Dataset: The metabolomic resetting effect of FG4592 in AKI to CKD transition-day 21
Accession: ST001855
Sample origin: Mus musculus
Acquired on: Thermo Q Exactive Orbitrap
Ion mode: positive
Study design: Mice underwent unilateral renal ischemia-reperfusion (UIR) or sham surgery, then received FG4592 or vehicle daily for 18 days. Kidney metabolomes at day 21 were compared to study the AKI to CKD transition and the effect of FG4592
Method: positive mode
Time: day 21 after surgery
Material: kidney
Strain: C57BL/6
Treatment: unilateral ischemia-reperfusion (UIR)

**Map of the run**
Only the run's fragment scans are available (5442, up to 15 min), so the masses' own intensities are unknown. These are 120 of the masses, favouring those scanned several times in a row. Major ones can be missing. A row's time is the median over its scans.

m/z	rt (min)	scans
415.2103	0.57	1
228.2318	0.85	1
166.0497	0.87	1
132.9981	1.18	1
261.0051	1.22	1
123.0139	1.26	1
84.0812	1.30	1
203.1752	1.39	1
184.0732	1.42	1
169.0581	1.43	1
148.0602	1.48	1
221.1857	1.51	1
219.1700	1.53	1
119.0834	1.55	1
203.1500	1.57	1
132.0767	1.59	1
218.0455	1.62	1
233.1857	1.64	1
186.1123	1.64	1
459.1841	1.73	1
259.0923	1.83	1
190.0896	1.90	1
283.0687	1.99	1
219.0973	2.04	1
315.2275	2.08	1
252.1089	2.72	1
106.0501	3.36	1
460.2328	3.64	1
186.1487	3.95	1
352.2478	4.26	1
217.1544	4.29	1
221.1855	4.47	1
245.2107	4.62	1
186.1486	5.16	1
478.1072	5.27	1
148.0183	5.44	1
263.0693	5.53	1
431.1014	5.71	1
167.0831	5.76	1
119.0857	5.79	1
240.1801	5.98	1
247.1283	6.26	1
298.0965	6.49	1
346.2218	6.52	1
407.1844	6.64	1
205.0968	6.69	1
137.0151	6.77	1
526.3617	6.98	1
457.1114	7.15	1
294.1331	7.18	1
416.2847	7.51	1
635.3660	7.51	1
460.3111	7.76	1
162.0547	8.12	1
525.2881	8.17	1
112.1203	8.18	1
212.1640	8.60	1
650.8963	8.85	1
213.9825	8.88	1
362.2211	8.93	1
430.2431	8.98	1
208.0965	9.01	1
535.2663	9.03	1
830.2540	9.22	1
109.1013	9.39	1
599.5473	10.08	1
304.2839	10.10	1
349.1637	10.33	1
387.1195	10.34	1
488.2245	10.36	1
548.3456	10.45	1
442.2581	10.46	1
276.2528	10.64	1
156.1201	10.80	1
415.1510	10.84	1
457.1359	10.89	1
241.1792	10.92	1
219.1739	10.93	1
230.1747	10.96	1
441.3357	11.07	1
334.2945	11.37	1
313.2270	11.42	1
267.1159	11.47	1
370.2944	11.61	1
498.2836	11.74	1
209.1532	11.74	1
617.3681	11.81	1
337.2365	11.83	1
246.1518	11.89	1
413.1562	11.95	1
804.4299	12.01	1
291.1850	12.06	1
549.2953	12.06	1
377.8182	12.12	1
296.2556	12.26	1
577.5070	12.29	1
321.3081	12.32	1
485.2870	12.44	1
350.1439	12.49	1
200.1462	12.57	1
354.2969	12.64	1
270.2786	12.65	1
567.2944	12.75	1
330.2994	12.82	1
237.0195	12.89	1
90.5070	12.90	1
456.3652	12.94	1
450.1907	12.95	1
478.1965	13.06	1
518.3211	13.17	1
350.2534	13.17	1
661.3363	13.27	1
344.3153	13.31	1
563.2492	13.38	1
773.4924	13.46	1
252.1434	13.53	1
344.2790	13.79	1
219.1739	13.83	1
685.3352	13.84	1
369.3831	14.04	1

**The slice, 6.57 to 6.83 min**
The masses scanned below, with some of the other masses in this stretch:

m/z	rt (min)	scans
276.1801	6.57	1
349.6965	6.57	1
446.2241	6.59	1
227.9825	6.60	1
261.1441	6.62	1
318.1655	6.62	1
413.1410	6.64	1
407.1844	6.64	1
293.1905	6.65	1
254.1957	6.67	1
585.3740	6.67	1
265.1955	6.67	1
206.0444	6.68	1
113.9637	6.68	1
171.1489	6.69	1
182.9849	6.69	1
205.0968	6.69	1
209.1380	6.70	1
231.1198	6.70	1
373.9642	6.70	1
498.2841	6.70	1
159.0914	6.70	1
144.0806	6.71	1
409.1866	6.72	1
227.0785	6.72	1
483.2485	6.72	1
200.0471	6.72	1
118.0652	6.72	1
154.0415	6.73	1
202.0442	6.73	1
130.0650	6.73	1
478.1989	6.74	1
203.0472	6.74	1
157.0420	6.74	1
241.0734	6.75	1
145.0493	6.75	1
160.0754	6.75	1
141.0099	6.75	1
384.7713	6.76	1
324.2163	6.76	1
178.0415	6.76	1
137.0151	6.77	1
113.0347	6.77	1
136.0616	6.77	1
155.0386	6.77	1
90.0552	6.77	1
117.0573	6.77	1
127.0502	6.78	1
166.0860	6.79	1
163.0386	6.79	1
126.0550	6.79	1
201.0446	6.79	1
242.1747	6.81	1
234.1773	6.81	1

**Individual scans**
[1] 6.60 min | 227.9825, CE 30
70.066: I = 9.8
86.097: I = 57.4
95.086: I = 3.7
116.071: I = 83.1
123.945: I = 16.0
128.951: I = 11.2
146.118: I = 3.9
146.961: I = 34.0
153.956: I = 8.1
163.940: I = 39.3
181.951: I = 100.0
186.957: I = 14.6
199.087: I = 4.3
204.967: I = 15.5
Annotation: Likely inorganic or metal-containing ion. The spectrum may be mixed.

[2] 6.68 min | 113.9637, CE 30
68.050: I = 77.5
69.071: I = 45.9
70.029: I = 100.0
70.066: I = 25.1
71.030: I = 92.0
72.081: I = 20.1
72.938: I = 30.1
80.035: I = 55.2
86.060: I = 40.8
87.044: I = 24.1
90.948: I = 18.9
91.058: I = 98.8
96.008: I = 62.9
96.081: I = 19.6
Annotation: Formula: undetermined. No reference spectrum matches. The spectrum may be mixed.

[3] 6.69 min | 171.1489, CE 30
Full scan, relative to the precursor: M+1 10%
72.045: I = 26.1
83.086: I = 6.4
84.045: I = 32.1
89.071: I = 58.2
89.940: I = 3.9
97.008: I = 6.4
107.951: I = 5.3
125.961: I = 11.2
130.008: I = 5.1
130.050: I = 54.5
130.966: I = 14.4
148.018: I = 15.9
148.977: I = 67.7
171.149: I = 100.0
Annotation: Best ion formula, uncertain: C9H19N2O+.

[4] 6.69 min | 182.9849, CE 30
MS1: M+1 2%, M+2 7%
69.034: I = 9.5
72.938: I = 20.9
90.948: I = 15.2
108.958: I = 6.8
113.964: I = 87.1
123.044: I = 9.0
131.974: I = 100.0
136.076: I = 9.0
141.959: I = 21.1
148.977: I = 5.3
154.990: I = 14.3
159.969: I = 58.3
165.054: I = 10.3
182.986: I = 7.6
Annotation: Likely inorganic or metal-containing ion.

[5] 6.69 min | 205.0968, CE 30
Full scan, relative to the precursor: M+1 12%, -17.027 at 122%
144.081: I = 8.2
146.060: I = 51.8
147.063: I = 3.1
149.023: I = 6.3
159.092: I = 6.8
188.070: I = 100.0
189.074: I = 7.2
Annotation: Putatively Tryptophan (C11H12N2O2, [M+H]+): NC(Cc1c[nH]c2ccccc12)C(=O)O Ambiguous: O=C(O)CNCc1c[nH]c2ccccc12 fits too.
Peak assignments: 144.081 = C10H10N+ (loss of CH3NO2) | 146.060 = C9H8NO+ (loss of C2H5NO) | 159.092 = C10H11N2+ (loss of CH2O2) | 188.070 = C11H10NO2+ (loss of NH3)

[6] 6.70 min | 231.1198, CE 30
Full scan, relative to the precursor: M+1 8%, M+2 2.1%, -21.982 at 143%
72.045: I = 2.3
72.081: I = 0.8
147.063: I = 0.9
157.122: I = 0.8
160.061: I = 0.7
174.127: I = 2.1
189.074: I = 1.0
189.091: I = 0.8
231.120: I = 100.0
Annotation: Ion formula C9H20NaO5+; adduct and structure open. Another ion of the same compound would help confirm this.

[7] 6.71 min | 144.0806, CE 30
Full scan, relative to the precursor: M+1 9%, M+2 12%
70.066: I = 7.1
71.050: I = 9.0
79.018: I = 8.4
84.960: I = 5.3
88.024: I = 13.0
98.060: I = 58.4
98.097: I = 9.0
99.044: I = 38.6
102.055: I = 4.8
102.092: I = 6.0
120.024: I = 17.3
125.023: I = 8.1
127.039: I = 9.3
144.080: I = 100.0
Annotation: Best ion formula, uncertain: C10H10N+. Possibly formed in the source.

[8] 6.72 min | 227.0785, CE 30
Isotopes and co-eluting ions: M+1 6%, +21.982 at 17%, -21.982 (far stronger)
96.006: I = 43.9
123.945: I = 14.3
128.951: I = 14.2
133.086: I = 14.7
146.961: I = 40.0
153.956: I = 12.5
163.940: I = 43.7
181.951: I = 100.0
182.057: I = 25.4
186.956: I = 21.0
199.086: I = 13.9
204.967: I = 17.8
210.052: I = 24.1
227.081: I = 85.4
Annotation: Elutes with scan 5, and the two masses fit one molecule, C11H12N2O2, as [M+H]+ there and [M+Na]+ here. That would make the ion C11H12N2NaO2+.

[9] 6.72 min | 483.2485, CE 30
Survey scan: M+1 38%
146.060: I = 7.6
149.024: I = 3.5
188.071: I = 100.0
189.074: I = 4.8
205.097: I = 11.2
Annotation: Formula candidates: C27H35N2O6+, score 0.84. Top candidate: [M+H]+ of C27H34N2O6. Assuming C27H35N2O6+: fragment formulas: 205.097 C11H13N2O2+, 188.071 C11H10NO2+, 146.060 C9H8NO+. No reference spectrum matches.

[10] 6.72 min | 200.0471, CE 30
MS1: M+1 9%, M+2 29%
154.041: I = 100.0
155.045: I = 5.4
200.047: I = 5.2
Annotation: Likely Fenclonine, NC(Cc1ccc(Cl)cc1)C(=O)O (C9H10ClNO2, [M+H]+).
Peak assignments: 154.041 = C8H9ClN+ (loss of CH2O2) | 200.047 = C9H11ClNO2+ (precursor)
Ranked candidates for C9H10ClNO2 [M+H]+: Fenclonine, NC(Cc1ccc(Cl)cc1)C(=O)O, p=0.86 | other, p=0.14

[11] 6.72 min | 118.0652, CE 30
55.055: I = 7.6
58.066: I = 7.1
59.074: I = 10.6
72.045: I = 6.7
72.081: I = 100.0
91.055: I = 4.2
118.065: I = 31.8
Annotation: Ion formula C8H8N+; adduct and structure open. The spectrum may be mixed.

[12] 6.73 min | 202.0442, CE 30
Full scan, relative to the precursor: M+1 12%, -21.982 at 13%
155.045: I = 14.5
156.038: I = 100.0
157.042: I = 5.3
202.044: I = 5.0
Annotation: Ion formula C9H11ClNO2+; adduct and structure open. The selected precursor is its M+2 isotope peak.

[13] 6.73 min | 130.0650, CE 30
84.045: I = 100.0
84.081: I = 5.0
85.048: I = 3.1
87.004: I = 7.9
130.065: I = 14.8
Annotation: Best ion formula, uncertain: C9H8N+. Possibly formed in the source. Some main peaks are unassigned, so the spectrum may be mixed. The spectrum may be mixed.

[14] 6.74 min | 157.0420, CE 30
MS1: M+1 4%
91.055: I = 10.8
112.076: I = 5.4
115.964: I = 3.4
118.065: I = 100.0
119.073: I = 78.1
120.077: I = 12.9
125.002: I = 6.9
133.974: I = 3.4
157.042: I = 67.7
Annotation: Fragments with one fitting formula: 91.055 C7H7+. Formula: undetermined. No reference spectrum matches.

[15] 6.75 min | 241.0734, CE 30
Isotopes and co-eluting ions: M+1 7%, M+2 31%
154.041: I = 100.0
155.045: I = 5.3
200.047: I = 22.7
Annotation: Best ion formula, uncertain: C11H14ClN2O2+.
Peak assignments: 154.041 = C8H9ClN+ (loss of C3H5NO2) | 200.047 = C9H11ClNO2+ (loss of C2H3N)

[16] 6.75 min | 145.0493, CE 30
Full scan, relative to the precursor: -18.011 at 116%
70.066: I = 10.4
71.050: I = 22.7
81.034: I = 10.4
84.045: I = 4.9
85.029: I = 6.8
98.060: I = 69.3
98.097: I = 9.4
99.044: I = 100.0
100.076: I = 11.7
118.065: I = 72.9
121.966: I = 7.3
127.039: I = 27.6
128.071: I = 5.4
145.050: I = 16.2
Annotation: Neutral losses: H2O to 127.039, CH2O2 to 99.044, CH2O2 + H2O to 81.034, C2H2O3 to 71.050. Fragments with one fitting formula: 127.039 C6H7O3+, 99.044 C5H7O2+, 85.029 C4H5O2+, 81.034 C5H5O+, 71.050 C4H7O+. Formula: undetermined. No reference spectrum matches.

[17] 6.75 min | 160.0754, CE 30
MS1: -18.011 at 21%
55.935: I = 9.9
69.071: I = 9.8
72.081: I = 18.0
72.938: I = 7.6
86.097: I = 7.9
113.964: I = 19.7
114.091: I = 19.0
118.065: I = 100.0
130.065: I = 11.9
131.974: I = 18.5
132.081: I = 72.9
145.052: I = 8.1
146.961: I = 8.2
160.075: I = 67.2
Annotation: Tentatively Indole-3-acetaldehyde, O=CCc1c[nH]c2ccccc12 (C10H9NO, [M+H]+). Likely class: Indoles and derivatives.
Peak assignments: 118.065 = C8H8N+ (loss of C2H2O) | 130.065 = C9H8N+ (loss of CH2O) | 132.081 = C9H10N+ (loss of CO) | 160.075 = C10H10NO+ (precursor)
Ranked candidates for C10H9NO [M+H]+: Indole-3-acetaldehyde, O=CCc1c[nH]c2ccccc12, p=0.55 | other, p=0.45

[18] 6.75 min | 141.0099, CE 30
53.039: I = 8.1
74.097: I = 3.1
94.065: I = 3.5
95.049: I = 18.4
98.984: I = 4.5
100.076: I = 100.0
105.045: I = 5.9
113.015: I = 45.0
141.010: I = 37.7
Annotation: Best ion formula, uncertain: C7H6ClO+. The call may need more than this one scan. Some main peaks are unassigned, so the spectrum may be mixed.

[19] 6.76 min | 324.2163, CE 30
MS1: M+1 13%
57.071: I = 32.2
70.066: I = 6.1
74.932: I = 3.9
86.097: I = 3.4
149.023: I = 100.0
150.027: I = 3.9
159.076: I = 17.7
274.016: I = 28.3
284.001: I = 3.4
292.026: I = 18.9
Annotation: Ion formula C18H30NO4+; adduct and structure open. A better scan would help confirm this.
Peak assignments: 57.071 = C4H9+ | 149.023 = C8H5O3+

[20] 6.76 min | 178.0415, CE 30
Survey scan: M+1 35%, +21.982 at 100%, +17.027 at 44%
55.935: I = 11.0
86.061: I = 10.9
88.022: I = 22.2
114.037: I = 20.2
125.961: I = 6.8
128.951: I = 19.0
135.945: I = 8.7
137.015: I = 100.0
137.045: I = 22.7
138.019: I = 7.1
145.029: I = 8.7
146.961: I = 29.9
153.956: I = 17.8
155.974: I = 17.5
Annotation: Formula: undetermined. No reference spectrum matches.

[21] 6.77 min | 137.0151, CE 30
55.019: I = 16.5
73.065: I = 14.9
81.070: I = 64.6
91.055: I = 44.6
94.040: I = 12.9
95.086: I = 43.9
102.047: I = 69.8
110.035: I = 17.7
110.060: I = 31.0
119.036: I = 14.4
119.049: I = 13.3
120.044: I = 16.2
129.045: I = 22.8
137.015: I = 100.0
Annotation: Ion formula C8H6Cl+; adduct and structure open. Another ion of the same compound would help confirm this. The spectrum may be mixed.

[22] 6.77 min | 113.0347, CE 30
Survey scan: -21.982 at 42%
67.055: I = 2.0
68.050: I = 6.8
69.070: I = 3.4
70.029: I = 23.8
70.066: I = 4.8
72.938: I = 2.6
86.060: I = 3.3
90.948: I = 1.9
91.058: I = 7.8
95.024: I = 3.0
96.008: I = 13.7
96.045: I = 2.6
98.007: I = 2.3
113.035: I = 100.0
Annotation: Tentatively Uracil, O=c1cc[nH]c(=O)[nH]1 (C4H4N2O2, [M+H]+).
Peak assignments: 70.029 = C3H4NO+ (loss of HNCO) | 95.024 = C4H3N2O+ (loss of H2O) | 96.008 = C4H2NO2+ (loss of NH3) | 113.035 = C4H5N2O2+ (precursor)
Ranked candidates for C4H4N2O2 [M+H]+: Uracil, O=c1cc[nH]c(=O)[nH]1, p=0.56 | other, p=0.44

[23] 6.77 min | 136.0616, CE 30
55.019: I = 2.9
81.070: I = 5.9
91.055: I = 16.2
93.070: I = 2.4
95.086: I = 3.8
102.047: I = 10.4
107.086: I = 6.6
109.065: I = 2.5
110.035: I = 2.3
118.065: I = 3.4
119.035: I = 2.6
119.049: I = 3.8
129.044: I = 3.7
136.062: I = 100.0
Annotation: Best ion formula, uncertain: C5H6N5+.

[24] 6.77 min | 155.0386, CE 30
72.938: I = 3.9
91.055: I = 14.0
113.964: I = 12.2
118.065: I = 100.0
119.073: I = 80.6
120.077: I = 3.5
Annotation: Fragments with one fitting formula: 91.055 C7H7+. Formula: undetermined. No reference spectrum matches. The spectrum may be mixed.

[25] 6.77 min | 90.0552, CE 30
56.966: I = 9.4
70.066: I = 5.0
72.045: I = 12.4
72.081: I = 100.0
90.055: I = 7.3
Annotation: Ion formula C3H8NO2+; adduct and structure open. Some main peaks are unassigned, so the spectrum may be mixed. The spectrum may be mixed.

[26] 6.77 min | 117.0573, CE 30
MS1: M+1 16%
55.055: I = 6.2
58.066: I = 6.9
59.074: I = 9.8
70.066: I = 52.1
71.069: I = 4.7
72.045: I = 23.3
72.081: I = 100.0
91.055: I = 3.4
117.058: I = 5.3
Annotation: Formula: undetermined. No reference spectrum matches.

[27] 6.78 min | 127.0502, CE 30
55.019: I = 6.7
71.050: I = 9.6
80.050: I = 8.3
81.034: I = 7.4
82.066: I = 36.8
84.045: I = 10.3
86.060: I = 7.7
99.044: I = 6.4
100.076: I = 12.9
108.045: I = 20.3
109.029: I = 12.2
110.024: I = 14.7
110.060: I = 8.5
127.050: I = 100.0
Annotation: Likely formula C5H6N2O2 ([M+H]+, ion C5H7N2O2+). The spectrum may be mixed.

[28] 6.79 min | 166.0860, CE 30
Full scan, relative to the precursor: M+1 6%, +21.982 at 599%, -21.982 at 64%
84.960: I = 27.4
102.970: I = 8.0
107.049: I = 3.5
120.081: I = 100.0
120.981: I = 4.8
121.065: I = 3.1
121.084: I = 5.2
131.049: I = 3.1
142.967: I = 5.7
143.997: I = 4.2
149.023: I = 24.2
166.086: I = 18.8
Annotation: Likely Phenylalanine, NC(Cc1ccccc1)C(=O)O (C9H11NO2, [M+H]+).
Peak assignments: 120.081 = C8H10N+ phenylalanine immonium | 166.086 = C9H12NO2+ (precursor)
Ranked candidates for C9H11NO2 [M+H]+: Phenylalanine, NC(Cc1ccccc1)C(=O)O, p=0.86 | other, p=0.14

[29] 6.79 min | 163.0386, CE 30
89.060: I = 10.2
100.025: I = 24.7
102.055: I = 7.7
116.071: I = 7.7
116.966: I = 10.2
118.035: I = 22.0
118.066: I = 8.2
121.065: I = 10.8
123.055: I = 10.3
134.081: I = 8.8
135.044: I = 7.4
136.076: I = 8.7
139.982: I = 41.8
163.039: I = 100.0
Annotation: Fragments with one fitting formula: 116.071 C5H10NO2+, 102.055 C4H8NO2+, 89.060 C4H9O2+. Formula: undetermined. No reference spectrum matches. The spectrum may be mixed.

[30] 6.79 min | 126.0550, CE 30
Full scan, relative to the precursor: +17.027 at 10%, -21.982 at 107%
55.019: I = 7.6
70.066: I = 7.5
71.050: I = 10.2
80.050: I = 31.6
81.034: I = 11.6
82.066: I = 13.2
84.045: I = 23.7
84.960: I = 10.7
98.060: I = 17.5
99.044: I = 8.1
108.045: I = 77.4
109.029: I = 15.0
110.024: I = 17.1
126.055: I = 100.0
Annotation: Likely formula C6H7NO2 ([M+H]+, ion C6H8NO2+).
Peak assignments: 55.019 = C3H3O+ (loss of C3H5NO) | 70.066 = C4H8N+ (loss of C2O2) | 71.050 = C4H7O+ (loss of C2HNO) | 80.050 = C5H6N+ (loss of CH2O2) | 81.034 = C5H5O+ (loss of CH3NO) | 82.066 = C5H8N+ (loss of CO2) | 84.045 = C4H6NO+ (loss of C2H2O) | 98.060 = C5H8NO+ (loss of CO) | 99.044 = C5H7O2+ (loss of HCN) | 108.045 = C6H6NO+ (loss of H2O) | 109.029 = C6H5O2+ (loss of NH3) | 110.024 = C5H4NO2+ (loss of CH4) | 126.055 = C6H8NO2+ (precursor)

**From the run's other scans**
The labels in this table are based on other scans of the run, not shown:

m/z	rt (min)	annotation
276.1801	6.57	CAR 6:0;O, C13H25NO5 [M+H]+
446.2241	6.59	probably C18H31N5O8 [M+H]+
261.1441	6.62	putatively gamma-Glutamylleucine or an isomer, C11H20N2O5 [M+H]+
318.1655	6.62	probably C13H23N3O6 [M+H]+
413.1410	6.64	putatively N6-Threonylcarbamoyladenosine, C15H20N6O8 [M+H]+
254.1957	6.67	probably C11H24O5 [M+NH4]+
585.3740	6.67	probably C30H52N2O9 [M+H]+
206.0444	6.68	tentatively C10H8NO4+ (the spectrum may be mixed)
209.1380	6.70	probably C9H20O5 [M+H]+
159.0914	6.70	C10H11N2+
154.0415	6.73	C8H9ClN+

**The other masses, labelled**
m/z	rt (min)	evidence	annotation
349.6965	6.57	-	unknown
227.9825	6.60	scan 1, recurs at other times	probably an inorganic or metal-containing ion (perhaps background, or a peak's tail)
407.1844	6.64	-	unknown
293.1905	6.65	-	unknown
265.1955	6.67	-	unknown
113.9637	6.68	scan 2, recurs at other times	unknown (perhaps background, or a peak's tail)
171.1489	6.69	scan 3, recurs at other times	tentatively C9H19N2O+ (perhaps background, or a peak's tail)
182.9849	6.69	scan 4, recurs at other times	probably an inorganic or metal-containing ion (perhaps background, or a peak's tail)
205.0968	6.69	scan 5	putatively Tryptophan or an isomer, C11H12N2O2 [M+H]+
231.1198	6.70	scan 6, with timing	probably [M+Na]+ of the molecule that gives 209.1380 (C9H20O5)
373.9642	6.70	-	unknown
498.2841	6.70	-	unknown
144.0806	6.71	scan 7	tentatively C10H10N+
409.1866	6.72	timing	probably [2M+H]+ of the molecule that gives 205.0968 (putatively Tryptophan or an isomer)
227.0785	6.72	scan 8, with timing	probably [M+Na]+ of the molecule that gives 205.0968 (putatively Tryptophan or an isomer)
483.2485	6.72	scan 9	unknown
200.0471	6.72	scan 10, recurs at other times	likely Fenclonine, C9H10ClNO2 [M+H]+, often an added standard (perhaps background, or a peak's tail)
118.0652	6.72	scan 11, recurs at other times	probably C8H8N+ (the spectrum may be mixed) (perhaps background, or a peak's tail)
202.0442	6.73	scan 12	perhaps an isotope peak of C9H11ClNO2+
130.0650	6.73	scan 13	tentatively C9H8N+ (the spectrum may be mixed)
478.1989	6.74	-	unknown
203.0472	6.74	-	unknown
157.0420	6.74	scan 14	unknown
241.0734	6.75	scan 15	tentatively C11H14ClN2O2+
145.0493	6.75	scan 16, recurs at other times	unknown (perhaps background, or a peak's tail)
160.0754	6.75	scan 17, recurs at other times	tentatively Indole-3-acetaldehyde, C10H9NO [M+H]+ (perhaps background, or a peak's tail)
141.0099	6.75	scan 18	tentatively C7H6ClO+ (the spectrum may be mixed)
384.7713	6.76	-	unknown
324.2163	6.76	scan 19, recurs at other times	probably C18H30NO4+ (perhaps background, or a peak's tail)
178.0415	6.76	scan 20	unknown
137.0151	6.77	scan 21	probably C8H6Cl+ (the spectrum may be mixed)
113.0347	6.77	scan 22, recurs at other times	tentatively Uracil, C4H4N2O2 [M+H]+ (perhaps background, or a peak's tail)
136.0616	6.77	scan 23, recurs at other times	tentatively C5H6N5+ (perhaps background, or a peak's tail)
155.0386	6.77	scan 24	unknown
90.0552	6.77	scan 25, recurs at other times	probably C3H8NO2+ (the spectrum may be mixed) (perhaps background, or a peak's tail)
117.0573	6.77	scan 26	unknown
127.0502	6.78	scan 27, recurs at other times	probably C5H6N2O2 [M+H]+ (the spectrum may be mixed) (perhaps background, or a peak's tail)
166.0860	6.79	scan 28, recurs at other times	likely Phenylalanine, C9H11NO2 [M+H]+ (perhaps background, or a peak's tail)
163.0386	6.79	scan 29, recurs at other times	unknown (perhaps background, or a peak's tail)
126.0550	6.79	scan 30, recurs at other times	probably C6H7NO2 [M+H]+ (perhaps background, or a peak's tail)
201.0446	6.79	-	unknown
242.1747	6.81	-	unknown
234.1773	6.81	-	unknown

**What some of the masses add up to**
- At 6.69 min, 3 masses probably come from one molecule, putatively Tryptophan or an isomer (C11H12N2O2): 205.0968 [M+H]+, 227.0785 [M+Na]+ and 409.1866 [2M+H]+.
- At 6.70 min, 2 masses probably come from one molecule, C9H20O5: 209.1380 [M+H]+ and 231.1198 [M+Na]+.